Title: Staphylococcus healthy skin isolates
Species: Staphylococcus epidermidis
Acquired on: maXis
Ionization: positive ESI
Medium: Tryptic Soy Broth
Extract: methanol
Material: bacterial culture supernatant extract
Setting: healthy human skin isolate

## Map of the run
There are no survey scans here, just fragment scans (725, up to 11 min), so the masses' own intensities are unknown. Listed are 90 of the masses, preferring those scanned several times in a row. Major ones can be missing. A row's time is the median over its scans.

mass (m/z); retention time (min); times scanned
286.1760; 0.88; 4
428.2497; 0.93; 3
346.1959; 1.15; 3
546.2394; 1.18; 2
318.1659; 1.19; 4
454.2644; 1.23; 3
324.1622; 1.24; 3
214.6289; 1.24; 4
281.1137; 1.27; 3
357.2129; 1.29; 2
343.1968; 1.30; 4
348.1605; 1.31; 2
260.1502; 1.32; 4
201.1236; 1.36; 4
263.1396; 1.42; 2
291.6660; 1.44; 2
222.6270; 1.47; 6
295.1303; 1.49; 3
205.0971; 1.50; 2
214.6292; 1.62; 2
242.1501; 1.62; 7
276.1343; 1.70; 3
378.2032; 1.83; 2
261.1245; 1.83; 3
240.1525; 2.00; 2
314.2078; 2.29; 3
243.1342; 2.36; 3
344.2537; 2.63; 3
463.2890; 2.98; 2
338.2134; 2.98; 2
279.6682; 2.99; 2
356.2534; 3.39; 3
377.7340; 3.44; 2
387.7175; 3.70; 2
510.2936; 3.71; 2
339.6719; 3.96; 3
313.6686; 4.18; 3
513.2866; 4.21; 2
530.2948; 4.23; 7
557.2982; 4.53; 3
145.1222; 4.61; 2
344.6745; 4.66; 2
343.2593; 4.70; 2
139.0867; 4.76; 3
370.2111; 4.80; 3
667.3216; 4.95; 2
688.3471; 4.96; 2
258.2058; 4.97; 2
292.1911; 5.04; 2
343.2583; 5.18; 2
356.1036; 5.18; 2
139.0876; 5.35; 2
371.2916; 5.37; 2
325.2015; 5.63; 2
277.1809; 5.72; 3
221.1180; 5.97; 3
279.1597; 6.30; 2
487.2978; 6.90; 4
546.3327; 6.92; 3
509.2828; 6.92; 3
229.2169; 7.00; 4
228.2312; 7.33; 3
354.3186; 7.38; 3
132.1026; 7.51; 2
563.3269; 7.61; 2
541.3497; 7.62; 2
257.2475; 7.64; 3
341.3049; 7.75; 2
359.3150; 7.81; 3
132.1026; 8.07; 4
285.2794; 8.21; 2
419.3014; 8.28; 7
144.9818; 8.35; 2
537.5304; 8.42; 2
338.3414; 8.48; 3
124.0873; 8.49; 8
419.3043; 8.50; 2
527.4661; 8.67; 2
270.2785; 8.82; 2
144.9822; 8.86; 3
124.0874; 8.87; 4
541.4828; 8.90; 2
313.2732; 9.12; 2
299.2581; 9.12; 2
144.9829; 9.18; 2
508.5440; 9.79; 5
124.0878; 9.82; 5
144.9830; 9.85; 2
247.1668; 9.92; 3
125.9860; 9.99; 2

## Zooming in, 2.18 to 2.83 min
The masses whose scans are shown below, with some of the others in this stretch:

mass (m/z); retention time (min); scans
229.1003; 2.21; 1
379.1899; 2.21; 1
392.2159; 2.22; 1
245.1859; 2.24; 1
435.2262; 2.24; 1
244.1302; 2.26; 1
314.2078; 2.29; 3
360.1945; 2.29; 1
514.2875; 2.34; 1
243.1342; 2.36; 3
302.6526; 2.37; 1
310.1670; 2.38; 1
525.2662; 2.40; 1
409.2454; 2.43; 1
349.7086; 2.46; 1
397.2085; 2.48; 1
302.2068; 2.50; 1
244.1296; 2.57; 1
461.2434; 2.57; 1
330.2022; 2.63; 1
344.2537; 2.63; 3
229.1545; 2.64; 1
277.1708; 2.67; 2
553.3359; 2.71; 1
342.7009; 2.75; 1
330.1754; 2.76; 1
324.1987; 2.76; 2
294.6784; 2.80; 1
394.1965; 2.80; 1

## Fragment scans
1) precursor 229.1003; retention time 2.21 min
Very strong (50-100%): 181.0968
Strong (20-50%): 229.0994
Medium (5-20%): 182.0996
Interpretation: Tentatively cyclo(methionylpropyl), CSCCC1NC(=O)C2CCCN2C1=O or a related isomer (C10H16N2O2S, [M+H]+). Confidence 0.58.
Peaks: 229.0994: C10H17N2O2S+ precursor; 181.0968: C9H13N2O2+ loss of CH4S

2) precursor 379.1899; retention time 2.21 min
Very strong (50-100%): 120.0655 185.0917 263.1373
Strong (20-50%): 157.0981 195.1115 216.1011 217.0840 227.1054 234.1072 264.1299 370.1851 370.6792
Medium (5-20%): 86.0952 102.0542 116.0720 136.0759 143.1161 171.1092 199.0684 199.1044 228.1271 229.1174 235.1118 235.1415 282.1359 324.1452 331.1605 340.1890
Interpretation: Best ion formula, uncertain: C16H28N4NaO5+. This ion alone may not settle the call. Confidence 0.65.
Peaks: 340.1890: C16H26N3O5+ loss of H2NNa; 282.1359: C14H20NO5+ loss of C2H8N3Na; 264.1299: C11H19N3NaO3+; 199.0684: C6H12N2NaO4+; 171.1092: C6H16N2NaO2+; 143.1161: C7H15N2O+; 136.0759: C8H10NO+; 120.0655: C4H10NO3+; 116.0720: C5H10NO2+; 102.0542: C4H8NO2+; 86.0952: C5H12N+

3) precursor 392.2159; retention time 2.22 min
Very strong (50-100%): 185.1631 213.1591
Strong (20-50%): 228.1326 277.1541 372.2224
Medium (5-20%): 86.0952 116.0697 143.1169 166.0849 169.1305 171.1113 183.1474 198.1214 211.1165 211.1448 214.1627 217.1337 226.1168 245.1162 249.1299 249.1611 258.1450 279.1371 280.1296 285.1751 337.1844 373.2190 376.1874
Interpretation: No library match. Formula: undetermined. Small ions: 116.0697 C5H10NO2+, 86.0952 C5H12N+.

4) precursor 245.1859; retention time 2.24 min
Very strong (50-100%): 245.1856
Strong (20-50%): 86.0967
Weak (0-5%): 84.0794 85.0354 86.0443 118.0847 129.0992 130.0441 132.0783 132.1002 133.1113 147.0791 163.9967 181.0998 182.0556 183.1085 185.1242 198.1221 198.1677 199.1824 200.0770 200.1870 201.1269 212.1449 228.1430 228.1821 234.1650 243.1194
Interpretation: Likely formula C12H24N2O3 ([M+H]+, ion C12H25N2O3+). Confidence 0.89.
Possible structures for C12H24N2O3 [M+H]+ (probability): 2-(2-aminohexanoylamino)-4-methylpentanoic acid, CCCCC(N)C(=O)NC(CC(C)C)C(=O)O 7%; H-Leu-Ile-OH, CCC(C)C(NC(=O)C(N)CC(C)C)C(=O)O 6%; Leucylleucine, CC(C)CC(N)C(=O)NC(CC(C)C)C(=O)O 6%; not listed 81%
Peaks: 245.1856: C12H25N2O3+ precursor; 199.1824: C11H23N2O+ loss of CH2O2; 132.1002: C6H14NO2+; 86.0967: C5H12N+

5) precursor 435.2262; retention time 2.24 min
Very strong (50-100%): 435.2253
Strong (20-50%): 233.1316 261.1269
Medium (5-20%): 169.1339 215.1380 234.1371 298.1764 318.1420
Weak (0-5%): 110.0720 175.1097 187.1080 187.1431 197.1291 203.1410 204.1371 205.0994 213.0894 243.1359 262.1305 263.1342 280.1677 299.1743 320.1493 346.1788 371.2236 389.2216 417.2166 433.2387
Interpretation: Best ion formula, uncertain: C18H35N4O6S+. This ion alone may not settle the call. Confidence 0.78.
Peaks: 435.2253: C18H35N4O6S+ precursor; 417.2166: C18H33N4O5S+ loss of H2O; 389.2216: C17H33N4O4S+ loss of CH2O2; 346.1788: C15H28N3O4S+ loss of C3H7NO2; 261.1269: C11H21N2O3S+; 215.1380: C10H19N2O3+; 204.1371: C13H18NO+; 197.1291: C10H17N2O2+; 187.1431: C9H19N2O2+; 187.1080: C8H15N2O3+; 169.1339: C9H17N2O+; 110.0720: C5H8N3+

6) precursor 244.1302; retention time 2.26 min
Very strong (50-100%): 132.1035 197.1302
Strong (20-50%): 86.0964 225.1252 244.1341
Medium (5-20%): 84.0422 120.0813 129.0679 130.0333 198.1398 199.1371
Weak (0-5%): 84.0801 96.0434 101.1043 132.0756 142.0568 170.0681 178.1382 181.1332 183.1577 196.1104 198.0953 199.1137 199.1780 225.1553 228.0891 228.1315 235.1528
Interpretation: The ion is C10H18N3O4+.

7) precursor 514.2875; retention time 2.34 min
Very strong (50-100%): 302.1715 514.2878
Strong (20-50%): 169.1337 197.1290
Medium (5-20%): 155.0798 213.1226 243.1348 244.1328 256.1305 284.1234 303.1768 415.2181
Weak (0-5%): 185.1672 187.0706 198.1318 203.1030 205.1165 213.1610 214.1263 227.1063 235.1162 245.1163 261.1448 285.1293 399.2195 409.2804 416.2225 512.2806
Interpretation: Best ion formula, uncertain: C23H40N5O8+. Confidence 0.69.
Peaks: 514.2878: C23H40N5O8+ precursor; 415.2181: C18H31N4O7+ loss of C5H9NO; 409.2804: C21H37N4O4+; 399.2195: C18H31N4O6+; 284.1234: C12H18N3O5+; 261.1448: C11H21N2O5+; 245.1163: C15H17O3+; 244.1328: C15H18NO2+; 227.1063: C15H15O2+; 213.1226: C10H17N2O3+; 203.1030: C8H15N2O4+; 197.1290: C10H17N2O2+; 187.0706: C7H11N2O4+; 169.1337: C9H17N2O+

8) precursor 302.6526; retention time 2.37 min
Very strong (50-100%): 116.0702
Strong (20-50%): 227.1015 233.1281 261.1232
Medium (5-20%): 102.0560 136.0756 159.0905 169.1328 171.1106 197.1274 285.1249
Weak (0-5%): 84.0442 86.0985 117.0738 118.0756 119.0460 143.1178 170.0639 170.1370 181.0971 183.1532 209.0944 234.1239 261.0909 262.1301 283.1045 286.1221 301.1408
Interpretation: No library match. Formula: undetermined. Small ions: 102.0560 C4H8NO2+.

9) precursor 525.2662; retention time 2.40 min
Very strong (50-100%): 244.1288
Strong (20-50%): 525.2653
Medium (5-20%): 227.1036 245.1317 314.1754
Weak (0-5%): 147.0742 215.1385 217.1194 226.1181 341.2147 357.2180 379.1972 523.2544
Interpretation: Likely formula C23H36N6O8 ([M+H]+, ion C23H37N6O8+). Confidence 0.85. Likely class: Polypeptides.
Possible structures for C23H36N6O8 [M+H]+ (probability): CC(C)CC(NC(=O)CNC(=O)C1CCC(=O)N1)C(=O)N1CCCC1C(=O)NC(CCC(N)=O)C(=O)O (in silico) 6%; CCC(C)C(NC(=O)CNC(=O)C1CCC(=O)N1)C(=O)N1CCCC1C(=O)NC(CCC(N)=O)C(=O)O (in silico) 4%; not listed 90%
Peaks: 525.2653: C23H37N6O8+ precursor; 357.2180: C21H29N2O3+; 314.1754: C19H24NO3+; 244.1288: C10H18N3O4+

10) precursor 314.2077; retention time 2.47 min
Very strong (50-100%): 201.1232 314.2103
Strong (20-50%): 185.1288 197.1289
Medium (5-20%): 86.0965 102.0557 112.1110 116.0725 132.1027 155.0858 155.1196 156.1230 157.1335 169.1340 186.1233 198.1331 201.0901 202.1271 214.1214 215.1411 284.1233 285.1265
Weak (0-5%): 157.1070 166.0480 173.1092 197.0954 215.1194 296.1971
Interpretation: The ion is C15H28N3O4+. Confidence 0.97. Likely class: Carboxylic acids and derivatives. This scan alone may not settle the call.
Peaks: 314.2103: C15H28N3O4+ precursor; 296.1971: C15H26N3O3+ loss of H2O; 215.1194: C13H15N2O+; 214.1214: C14H16NO+; 201.1232: C9H17N2O3+; 197.1289: C10H17N2O2+; 186.1233: C8H16N3O2+; 185.1288: C9H17N2O2+; 169.1340: C9H17N2O+; 166.0480: C8H8NO3+; 157.1335: C8H17N2O+; 155.0858: C12H11+; 132.1027: C6H14NO2+; 112.1110: C7H14N+; 102.0557: C4H8NO2+; 86.0965: C5H12N+

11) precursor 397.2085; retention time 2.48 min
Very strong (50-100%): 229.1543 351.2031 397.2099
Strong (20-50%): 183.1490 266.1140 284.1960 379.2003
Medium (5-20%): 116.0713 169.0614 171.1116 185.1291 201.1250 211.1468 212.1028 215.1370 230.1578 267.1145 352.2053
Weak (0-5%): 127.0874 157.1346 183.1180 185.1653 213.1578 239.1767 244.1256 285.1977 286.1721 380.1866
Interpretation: Likely formula C18H28N4O6 ([M+H]+, ion C18H29N4O6+). Confidence 0.86.
Possible structures for C18H28N4O6 [M+H]+ (probability): CCC(C)C(NC(=O)C1CCCN1C(=O)CNC(=O)C1CCC(=O)N1)C(=O)O (in silico) 6%; CC(C)CC(NC(=O)C1CCCN1C(=O)CNC(=O)C1CCC(=O)N1)C(=O)O (in silico) 4%; not listed 90%
Peaks: 379.2003: C18H27N4O5+ loss of H2O; 351.2031: C17H27N4O4+ loss of CH2O2; 284.1960: C14H26N3O3+; 266.1140: C12H16N3O4+; 229.1543: C11H21N2O3+; 215.1370: C10H19N2O3+; 213.1578: C11H21N2O2+; 212.1028: C9H14N3O3+; 211.1468: C16H19+; 185.1291: C9H17N2O2+; 183.1490: C10H19N2O+; 171.1116: C8H15N2O2+; 169.0614: C7H9N2O3+; 157.1346: C8H17N2O+; 116.0713: C5H10NO2+

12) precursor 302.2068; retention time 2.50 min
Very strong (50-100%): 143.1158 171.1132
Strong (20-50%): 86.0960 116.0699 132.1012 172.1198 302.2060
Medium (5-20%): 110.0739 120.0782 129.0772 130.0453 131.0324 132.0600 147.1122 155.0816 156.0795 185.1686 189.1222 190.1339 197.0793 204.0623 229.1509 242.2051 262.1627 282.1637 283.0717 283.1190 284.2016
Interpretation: Best ion formula, uncertain: C14H28N3O4+. This scan alone may not settle the call. Confidence 0.77.
Possible structures for C14H27N3O4 [M+H]+ (probability): CC(C)CC(N)C(=O)NCC(=O)NC(CC(C)C)C(=O)O 5%; Gly-Leu-Leu, CC(C)CC(NC(=O)C(CC(C)C)NC(=O)CN)C(=O)O 4%; Gly-Leu-Ile, CCC(C)C(NC(=O)C(CC(C)C)NC(=O)CN)C(=O)O 4%; Gly-Ile-Leu, CCC(C)C(NC(=O)CN)C(=O)NC(CC(C)C)C(=O)O 3%; not listed 84%
Peaks: 302.2060: C14H28N3O4+ precursor; 190.1339: C11H16N3+; 189.1222: C8H17N2O3+; 171.1132: C8H15N2O2+; 156.0795: C11H10N+; 155.0816: C7H11N2O2+; 147.1122: C6H15N2O2+; 143.1158: C7H15N2O+; 132.1012: C6H14NO2+; 116.0699: C5H10NO2+; 86.0960: C5H12N+

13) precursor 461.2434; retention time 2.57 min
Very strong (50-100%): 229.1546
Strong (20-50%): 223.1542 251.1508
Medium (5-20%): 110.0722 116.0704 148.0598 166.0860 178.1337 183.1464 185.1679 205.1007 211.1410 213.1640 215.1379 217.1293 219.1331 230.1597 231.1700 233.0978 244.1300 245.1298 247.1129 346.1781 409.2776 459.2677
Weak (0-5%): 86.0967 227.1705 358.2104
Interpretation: Likely formula C20H36N4O6S ([M+H]+, ion C20H37N4O6S+). This scan alone may not settle the call. Confidence 0.85.
Possible structures for C20H36N4O6S [M+H]+ (probability): CCC(C)C(NC(=O)C1CCCN1C(=O)C(CCSC)NC(=O)C(N)C(C)O)C(=O)O (in silico) 9%; CSCCC(NC(=O)C(N)C(C)O)C(=O)N1CCCC1C(=O)NC(CC(C)C)C(=O)O (in silico) 4%; not listed 87%
Peaks: 358.2104: C20H28N3O3+; 231.1700: C11H23N2O3+; 229.1546: C11H21N2O3+; 219.1331: C9H19N2O4+; 217.1293: C8H17N4O3+; 215.1379: C10H19N2O3+; 213.1640: C16H21+; 211.1410: C6H19N4O4+; 178.1337: C10H16N3+; 166.0860: C9H12NO2+; 148.0598: C5H10NO4+; 116.0704: C5H10NO2+; 110.0722: C5H8N3+; 86.0967: C5H12N+

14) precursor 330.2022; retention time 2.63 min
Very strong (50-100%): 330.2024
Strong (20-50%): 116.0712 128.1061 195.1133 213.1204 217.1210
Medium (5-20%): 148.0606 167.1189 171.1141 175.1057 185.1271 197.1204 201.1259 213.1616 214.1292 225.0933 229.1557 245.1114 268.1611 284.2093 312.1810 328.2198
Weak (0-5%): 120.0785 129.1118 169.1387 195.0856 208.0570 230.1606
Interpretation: Best ion formula, uncertain: C15H28N3O5+. Confidence 0.77.
Peaks: 330.2024: C15H28N3O5+ precursor; 245.1114: C10H17N2O5+ loss of C5H11N; 229.1557: C11H21N2O3+; 217.1210: C14H17O2+; 213.1616: C11H21N2O2+; 201.1259: C14H17O+; 195.1133: C10H15N2O2+; 185.1271: C9H17N2O2+; 175.1057: C7H15N2O3+; 171.1141: C8H15N2O2+; 167.1189: C9H15N2O+; 148.0606: C5H10NO4+; 128.1061: C7H14NO+; 116.0712: C5H10NO2+

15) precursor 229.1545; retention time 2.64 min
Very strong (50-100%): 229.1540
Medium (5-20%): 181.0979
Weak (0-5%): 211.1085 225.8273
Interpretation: Likely formula C11H20N2O3 ([M+H]+, ion C11H21N2O3+). This scan alone may not settle the call. Confidence 0.87.
Peaks: 229.1540: C11H21N2O3+ precursor; 181.0979: C9H13N2O2+

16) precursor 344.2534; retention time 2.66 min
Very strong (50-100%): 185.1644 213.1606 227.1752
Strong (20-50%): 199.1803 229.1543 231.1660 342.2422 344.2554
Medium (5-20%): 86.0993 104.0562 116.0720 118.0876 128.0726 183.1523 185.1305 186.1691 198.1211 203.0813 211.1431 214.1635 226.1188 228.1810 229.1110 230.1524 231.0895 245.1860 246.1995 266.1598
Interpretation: Likely formula C17H33N3O4 ([M+H]+, ion C17H34N3O4+). This scan alone may not settle the call. Confidence 0.93.
Peaks: 344.2554: C17H34N3O4+ precursor; 245.1860: C12H25N2O3+ loss of C5H9NO; 230.1524: C15H20NO+; 229.1543: C11H21N2O3+; 227.1752: C12H23N2O2+; 213.1606: C11H21N2O2+; 211.1431: C11H19N2O2+; 199.1803: C11H23N2O+; 198.1211: C9H16N3O2+; 185.1644: C10H21N2O+; 185.1305: C14H17+; 118.0876: C5H12NO2+; 116.0720: C5H10NO2+

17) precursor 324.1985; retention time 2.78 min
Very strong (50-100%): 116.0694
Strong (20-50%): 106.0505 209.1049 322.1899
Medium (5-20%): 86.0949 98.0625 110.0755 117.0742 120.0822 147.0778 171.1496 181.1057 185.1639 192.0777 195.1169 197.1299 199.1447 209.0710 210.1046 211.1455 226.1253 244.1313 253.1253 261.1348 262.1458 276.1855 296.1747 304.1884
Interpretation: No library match. Formula: undetermined. Small ions: 116.0694 C5H10NO2+, 86.0949 C5H12N+.

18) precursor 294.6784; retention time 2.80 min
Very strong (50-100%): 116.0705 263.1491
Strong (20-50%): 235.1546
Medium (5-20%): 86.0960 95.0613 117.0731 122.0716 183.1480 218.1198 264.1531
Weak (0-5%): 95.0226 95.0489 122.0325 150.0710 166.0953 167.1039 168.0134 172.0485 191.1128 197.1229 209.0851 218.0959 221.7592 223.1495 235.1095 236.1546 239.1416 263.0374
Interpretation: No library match. Formula: undetermined. Small ions: 86.0960 C5H12N+.

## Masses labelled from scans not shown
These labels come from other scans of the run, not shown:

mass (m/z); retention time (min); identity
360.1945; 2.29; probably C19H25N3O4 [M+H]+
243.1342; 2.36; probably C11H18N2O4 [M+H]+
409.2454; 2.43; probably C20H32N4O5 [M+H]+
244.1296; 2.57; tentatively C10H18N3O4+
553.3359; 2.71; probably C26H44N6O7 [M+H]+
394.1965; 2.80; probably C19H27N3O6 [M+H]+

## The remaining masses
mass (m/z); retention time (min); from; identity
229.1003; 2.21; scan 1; tentatively cyclo(methionylpropyl) or an isomer, C10H16N2O2S [M+H]+
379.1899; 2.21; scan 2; tentatively C16H28N4NaO5+
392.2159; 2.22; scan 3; unlabelled
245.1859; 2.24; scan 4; probably C12H24N2O3 [M+H]+
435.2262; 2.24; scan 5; tentatively C18H35N4O6S+
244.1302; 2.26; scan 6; probably C10H18N3O4+
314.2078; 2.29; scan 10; probably C15H28N3O4+
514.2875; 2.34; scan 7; tentatively C23H40N5O8+
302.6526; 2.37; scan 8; unlabelled
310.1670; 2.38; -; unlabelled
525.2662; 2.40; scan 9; probably C23H36N6O8 [M+H]+
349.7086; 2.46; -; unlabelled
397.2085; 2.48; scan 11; probably C18H28N4O6 [M+H]+
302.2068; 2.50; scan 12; tentatively C14H28N3O4+
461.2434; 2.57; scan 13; probably C20H36N4O6S [M+H]+
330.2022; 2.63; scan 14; tentatively C15H28N3O5+
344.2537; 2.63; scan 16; probably C17H33N3O4 [M+H]+
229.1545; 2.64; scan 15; probably C11H20N2O3 [M+H]+
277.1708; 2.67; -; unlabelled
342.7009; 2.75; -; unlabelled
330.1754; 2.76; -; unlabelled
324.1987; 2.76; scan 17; unlabelled
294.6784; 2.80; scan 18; unlabelled